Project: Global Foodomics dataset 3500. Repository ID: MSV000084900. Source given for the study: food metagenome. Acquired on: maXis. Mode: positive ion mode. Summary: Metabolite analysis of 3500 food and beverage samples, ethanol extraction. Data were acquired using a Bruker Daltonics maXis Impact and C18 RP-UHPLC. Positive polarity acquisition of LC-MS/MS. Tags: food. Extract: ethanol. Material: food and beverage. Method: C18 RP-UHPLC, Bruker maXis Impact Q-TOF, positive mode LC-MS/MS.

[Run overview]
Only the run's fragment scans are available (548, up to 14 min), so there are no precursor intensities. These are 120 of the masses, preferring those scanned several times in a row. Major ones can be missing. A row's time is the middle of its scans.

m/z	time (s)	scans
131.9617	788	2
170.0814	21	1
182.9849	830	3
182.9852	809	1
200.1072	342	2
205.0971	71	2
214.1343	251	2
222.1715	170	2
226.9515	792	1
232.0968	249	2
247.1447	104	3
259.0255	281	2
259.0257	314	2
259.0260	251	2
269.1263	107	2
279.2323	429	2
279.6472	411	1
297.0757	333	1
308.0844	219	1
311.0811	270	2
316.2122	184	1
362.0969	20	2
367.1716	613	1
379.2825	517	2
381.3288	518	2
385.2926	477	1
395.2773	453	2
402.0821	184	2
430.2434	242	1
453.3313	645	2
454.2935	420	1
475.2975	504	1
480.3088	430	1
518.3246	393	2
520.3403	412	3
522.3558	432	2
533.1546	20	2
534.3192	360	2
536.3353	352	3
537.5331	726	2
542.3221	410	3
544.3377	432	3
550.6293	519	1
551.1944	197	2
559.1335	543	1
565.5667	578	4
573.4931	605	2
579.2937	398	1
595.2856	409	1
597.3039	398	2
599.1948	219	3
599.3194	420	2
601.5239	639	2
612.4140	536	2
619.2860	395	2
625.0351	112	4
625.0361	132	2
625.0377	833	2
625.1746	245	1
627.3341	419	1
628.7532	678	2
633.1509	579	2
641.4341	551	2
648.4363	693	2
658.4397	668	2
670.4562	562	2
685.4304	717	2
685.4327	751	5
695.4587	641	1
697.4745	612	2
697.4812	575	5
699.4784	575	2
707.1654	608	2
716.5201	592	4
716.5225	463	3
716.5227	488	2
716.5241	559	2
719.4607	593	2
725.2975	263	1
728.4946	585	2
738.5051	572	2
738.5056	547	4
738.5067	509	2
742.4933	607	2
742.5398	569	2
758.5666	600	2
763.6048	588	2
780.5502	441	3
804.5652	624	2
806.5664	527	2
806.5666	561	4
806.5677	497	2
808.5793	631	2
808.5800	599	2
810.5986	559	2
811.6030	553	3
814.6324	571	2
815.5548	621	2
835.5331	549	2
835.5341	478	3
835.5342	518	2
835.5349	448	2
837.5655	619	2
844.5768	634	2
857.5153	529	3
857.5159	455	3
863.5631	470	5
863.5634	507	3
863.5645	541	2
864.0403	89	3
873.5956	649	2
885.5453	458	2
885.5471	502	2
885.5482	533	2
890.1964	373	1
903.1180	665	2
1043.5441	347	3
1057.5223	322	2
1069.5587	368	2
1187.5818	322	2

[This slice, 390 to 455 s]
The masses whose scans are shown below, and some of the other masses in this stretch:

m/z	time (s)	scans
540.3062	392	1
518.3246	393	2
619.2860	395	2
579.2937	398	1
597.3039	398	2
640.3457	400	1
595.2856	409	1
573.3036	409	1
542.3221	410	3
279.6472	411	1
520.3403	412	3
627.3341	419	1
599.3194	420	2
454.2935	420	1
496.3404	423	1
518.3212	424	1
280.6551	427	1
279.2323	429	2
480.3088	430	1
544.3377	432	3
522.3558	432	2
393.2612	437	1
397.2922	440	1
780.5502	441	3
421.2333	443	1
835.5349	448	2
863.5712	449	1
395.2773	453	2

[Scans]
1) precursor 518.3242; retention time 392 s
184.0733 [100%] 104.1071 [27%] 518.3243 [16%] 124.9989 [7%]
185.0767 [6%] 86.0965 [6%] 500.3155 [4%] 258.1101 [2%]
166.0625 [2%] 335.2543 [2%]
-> Lipid: LPC 18:3 (C26H48NO7P, [M+H]+).
Peak formulas, by exact mass:
86.0965 = C5H12N+
104.1071 = C5H14NO+
124.9989 = C2H6O4P+
184.0733 = C5H15NO4P+
500.3155 = C26H47NO6P+ (H2O lost)
518.3243 = C26H49NO7P+ (precursor)

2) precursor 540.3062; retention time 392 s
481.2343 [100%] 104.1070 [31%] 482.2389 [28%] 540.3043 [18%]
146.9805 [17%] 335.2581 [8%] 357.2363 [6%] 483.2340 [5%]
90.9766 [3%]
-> Elutes with scan 1, and the two masses fit one molecule, C26H48NO7P, as [M+H]+ there and [M+Na]+ here. That would make the ion C26H48NNaO7P+.
Peak formulas, by exact mass:
104.1070 = C5H14NO+
335.2581 = C21H35O3+
481.2343 = C23H39NaO7P+ (C3H9N lost)
540.3043 = C26H48NNaO7P+ (precursor)

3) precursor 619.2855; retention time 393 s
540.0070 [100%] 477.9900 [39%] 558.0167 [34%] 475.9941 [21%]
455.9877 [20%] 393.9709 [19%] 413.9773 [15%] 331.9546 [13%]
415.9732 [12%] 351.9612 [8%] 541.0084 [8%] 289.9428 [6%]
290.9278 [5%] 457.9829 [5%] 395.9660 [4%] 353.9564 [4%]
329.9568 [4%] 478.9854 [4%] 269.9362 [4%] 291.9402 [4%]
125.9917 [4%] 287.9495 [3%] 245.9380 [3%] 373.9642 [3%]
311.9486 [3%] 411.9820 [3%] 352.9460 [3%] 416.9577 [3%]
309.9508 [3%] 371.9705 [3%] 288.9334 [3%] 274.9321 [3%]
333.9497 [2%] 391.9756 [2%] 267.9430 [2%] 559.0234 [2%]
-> Ion formula C27H49NaO12P+; adduct and structure open. A better scan would help confirm this. Much of the strong signal is not assigned to this ion.

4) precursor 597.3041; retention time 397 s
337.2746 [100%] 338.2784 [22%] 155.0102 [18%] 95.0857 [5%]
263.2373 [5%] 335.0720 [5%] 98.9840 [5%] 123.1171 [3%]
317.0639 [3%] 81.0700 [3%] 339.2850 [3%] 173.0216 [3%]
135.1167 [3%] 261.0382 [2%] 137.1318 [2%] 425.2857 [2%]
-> A weak lead: LPI 18:2, C27H49O12P, [M+H]+. (p = 0.67).
Peak formulas, by exact mass:
95.0857 = C7H11+
98.9840 = H4O4P+
155.0102 = C3H8O5P+
263.2373 = C18H31O+
337.2746 = C21H37O3+

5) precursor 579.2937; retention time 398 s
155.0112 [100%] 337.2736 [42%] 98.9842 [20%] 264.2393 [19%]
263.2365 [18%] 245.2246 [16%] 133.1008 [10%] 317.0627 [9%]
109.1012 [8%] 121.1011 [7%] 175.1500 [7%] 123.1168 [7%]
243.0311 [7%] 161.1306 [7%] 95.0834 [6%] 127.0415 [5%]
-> Best ion formula, uncertain: C27H48O11P+. (p = 0.80).
Peak formulas, by exact mass:
98.9842 = H4O4P+
109.1012 = C8H13+
121.1011 = C9H13+
123.1168 = C9H15+
133.1008 = C10H13+
155.0112 = C3H8O5P+
263.2365 = C18H31O+
317.0627 = C9H18O10P+
337.2736 = C21H37O3+

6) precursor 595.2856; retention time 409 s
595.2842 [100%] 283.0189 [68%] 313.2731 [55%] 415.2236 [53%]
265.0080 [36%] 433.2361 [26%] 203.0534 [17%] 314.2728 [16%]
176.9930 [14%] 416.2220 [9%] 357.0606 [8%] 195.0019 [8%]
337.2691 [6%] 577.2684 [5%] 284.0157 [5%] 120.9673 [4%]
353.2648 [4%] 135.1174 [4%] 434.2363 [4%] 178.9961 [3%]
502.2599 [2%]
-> Probably LPI 16:0, C25H49O12P, as [M+Na]+. (p = 0.83).
Peak formulas, by exact mass:
135.1174 = C10H15+
176.9930 = C3H7NaO5P+
195.0019 = C3H9NaO6P+
203.0534 = C6H12NaO6+
265.0080 = C6H11NaO8P+
283.0189 = C6H13NaO9P+
313.2731 = C19H37O3+
353.2648 = C19H38NaO4+
415.2236 = C19H37NaO6P+ (C6H12O6 lost)
433.2361 = C21H38O7P+
595.2842 = C25H49NaO12P+ (precursor)

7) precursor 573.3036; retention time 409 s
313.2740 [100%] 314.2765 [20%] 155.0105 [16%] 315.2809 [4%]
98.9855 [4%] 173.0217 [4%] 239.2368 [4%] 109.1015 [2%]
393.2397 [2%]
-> Appears at about the same time as scan 6, and together they fit one molecule, C25H49O12P, as [M+Na]+ there and [M+H]+ here. Probably LPI 16:0, C25H49O12P, as [M+H]+. (p = 0.90).
Peak formulas, by exact mass:
155.0105 = C3H8O5P+
173.0217 = C3H10O6P+
313.2740 = C19H37O3+

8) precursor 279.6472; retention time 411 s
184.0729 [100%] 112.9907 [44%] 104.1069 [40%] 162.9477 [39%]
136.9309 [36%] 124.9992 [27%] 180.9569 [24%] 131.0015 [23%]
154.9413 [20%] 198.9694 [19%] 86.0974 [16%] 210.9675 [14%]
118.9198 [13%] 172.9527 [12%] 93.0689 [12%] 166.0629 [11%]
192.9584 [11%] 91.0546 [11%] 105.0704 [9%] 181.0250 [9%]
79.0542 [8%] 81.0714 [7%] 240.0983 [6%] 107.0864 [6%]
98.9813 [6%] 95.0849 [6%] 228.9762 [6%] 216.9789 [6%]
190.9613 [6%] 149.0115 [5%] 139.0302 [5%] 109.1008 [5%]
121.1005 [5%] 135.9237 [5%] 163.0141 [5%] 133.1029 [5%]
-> Likely inorganic or metal-containing ion. A better scan would help confirm this. (p = 0.78)

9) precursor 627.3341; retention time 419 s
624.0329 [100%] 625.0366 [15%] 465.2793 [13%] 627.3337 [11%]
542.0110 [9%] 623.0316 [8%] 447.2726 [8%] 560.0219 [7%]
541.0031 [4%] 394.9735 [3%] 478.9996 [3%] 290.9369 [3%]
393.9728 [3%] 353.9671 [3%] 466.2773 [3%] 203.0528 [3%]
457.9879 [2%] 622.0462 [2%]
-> Likely formula C30H52O12 ([M+Na]+, ion C30H52NaO12+). Much of the strong signal is not assigned to this ion.

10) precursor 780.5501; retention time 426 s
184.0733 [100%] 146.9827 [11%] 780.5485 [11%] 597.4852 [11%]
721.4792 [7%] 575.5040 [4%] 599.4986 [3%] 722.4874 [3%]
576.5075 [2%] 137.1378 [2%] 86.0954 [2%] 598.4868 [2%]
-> Best ion formula, uncertain: C42H80NNaO8P+. (p = 0.62).
Peak formulas, by exact mass:
146.9827 = C2H5NaO4P+
721.4792 = C39H71NaO8P+ (C3H9N lost)
780.5485 = C42H80NNaO8P+ (precursor)

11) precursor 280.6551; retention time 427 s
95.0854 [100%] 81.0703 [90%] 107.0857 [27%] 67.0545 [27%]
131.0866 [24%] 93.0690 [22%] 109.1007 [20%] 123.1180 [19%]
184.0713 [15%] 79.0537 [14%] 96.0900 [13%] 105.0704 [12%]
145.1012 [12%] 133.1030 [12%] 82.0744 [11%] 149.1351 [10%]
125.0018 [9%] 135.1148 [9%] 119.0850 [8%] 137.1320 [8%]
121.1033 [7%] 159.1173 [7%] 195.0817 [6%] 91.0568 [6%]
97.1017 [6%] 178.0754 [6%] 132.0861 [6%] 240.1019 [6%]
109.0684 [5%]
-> Likely inorganic or metal-containing ion. A better scan would help confirm this. (p = 0.78)

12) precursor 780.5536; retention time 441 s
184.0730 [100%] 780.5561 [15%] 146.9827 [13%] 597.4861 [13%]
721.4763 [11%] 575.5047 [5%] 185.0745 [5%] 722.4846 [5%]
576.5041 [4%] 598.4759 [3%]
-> Best ion formula, uncertain: C42H80NNaO8P+. (p = 0.62).
Peak formulas, by exact mass:
146.9827 = C2H5NaO4P+
575.5047 = C37H67O4+
721.4763 = C39H71NaO8P+ (C3H9N lost)
780.5561 = C42H80NNaO8P+ (precursor)

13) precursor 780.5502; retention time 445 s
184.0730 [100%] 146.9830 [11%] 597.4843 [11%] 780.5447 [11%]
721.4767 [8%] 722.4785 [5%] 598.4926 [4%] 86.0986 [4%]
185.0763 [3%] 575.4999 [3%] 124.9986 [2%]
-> Best ion formula, uncertain: C42H80NNaO8P+. (p = 0.62). Likely class: Glycerophospholipids.
Peak formulas, by exact mass:
721.4767 = C39H71NaO8P+ (C3H9N lost)
780.5447 = C42H80NNaO8P+ (precursor)

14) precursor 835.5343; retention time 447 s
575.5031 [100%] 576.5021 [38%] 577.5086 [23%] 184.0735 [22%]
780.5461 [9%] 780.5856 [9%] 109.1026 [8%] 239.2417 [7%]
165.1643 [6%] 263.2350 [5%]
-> A weak lead: PI 34:2, C43H79O13P, [M+H]+. (p = 0.56).
Peak formulas, by exact mass:
165.1643 = C12H21+
575.5031 = C37H67O4+

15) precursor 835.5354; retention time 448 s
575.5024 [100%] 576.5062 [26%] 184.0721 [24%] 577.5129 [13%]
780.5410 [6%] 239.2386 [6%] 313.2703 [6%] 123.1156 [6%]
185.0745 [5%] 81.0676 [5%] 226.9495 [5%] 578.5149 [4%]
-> Probably PI 34:2, C43H79O13P, as [M+H]+. This ion alone may not settle the call. (p = 0.84).
Peak formulas, by exact mass:
575.5024 = C37H67O4+

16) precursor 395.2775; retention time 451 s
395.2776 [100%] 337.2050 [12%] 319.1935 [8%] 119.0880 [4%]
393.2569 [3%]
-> Best ion formula, uncertain: C21H40NaO5+. This ion alone may not settle the call.

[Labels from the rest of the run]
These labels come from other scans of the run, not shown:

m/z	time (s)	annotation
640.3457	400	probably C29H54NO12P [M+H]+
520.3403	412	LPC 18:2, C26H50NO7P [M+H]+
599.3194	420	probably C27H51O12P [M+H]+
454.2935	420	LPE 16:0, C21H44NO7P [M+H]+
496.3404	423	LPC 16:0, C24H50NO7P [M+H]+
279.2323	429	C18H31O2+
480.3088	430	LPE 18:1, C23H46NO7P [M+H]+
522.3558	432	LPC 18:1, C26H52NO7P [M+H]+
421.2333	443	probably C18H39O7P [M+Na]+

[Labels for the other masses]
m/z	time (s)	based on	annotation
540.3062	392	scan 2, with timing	probably [M+Na]+ of the molecule that gives 518.3246 (LPC 18:3)
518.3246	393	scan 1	LPC 18:3, C26H48NO7P [M+H]+
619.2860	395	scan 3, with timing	probably [M+Na]+ of the molecule that gives 597.3039 (tentatively LPI 18:2)
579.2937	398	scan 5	tentatively C27H48O11P+
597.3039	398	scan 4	tentatively LPI 18:2, C27H49O12P [M+H]+
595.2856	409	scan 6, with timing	probably [M+Na]+ of the molecule that gives 573.3036 (likely LPI 16:0)
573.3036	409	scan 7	likely LPI 16:0, C25H49O12P [M+H]+
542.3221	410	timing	probably [M+Na]+ of the molecule that gives 520.3403 (LPC 18:2)
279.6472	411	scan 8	probably an inorganic or metal-containing ion
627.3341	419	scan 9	probably C30H52O12 [M+Na]+ (the spectrum may be mixed)
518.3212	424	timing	probably [M+Na]+ of the molecule that gives 496.3404 (LPC 16:0)
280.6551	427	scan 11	probably an inorganic or metal-containing ion
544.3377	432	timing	probably [M+Na]+ of the molecule that gives 522.3558 (LPC 18:1)
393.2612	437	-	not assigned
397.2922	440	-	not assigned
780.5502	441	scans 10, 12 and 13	tentatively C42H80NNaO8P+
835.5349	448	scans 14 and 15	likely PI 34:2, C43H79O13P [M+H]+
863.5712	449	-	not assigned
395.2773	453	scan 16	tentatively C21H40NaO5+

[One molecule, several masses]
- At 393 s, 2 masses probably come from one molecule, LPC 18:3 (C26H48NO7P): 518.3246 [M+H]+ and 540.3062 [M+Na]+.
- At 398 s, 2 masses probably come from one molecule, tentatively LPI 18:2 (C27H49O12P): 597.3039 [M+H]+ and 619.2860 [M+Na]+.
- At 409 s, 2 masses probably come from one molecule, likely LPI 16:0 (C25H49O12P): 573.3036 [M+H]+ and 595.2856 [M+Na]+.
- At 412 s, 2 masses probably come from one molecule, LPC 18:2 (C26H50NO7P): 520.3403 [M+H]+ and 542.3221 [M+Na]+.
- At 423 s, 2 masses probably come from one molecule, LPC 16:0 (C24H50NO7P): 496.3404 [M+H]+ and 518.3212 [M+Na]+.
- At 432 s, 2 masses probably come from one molecule, LPC 18:1 (C26H52NO7P): 522.3558 [M+H]+ and 544.3377 [M+Na]+.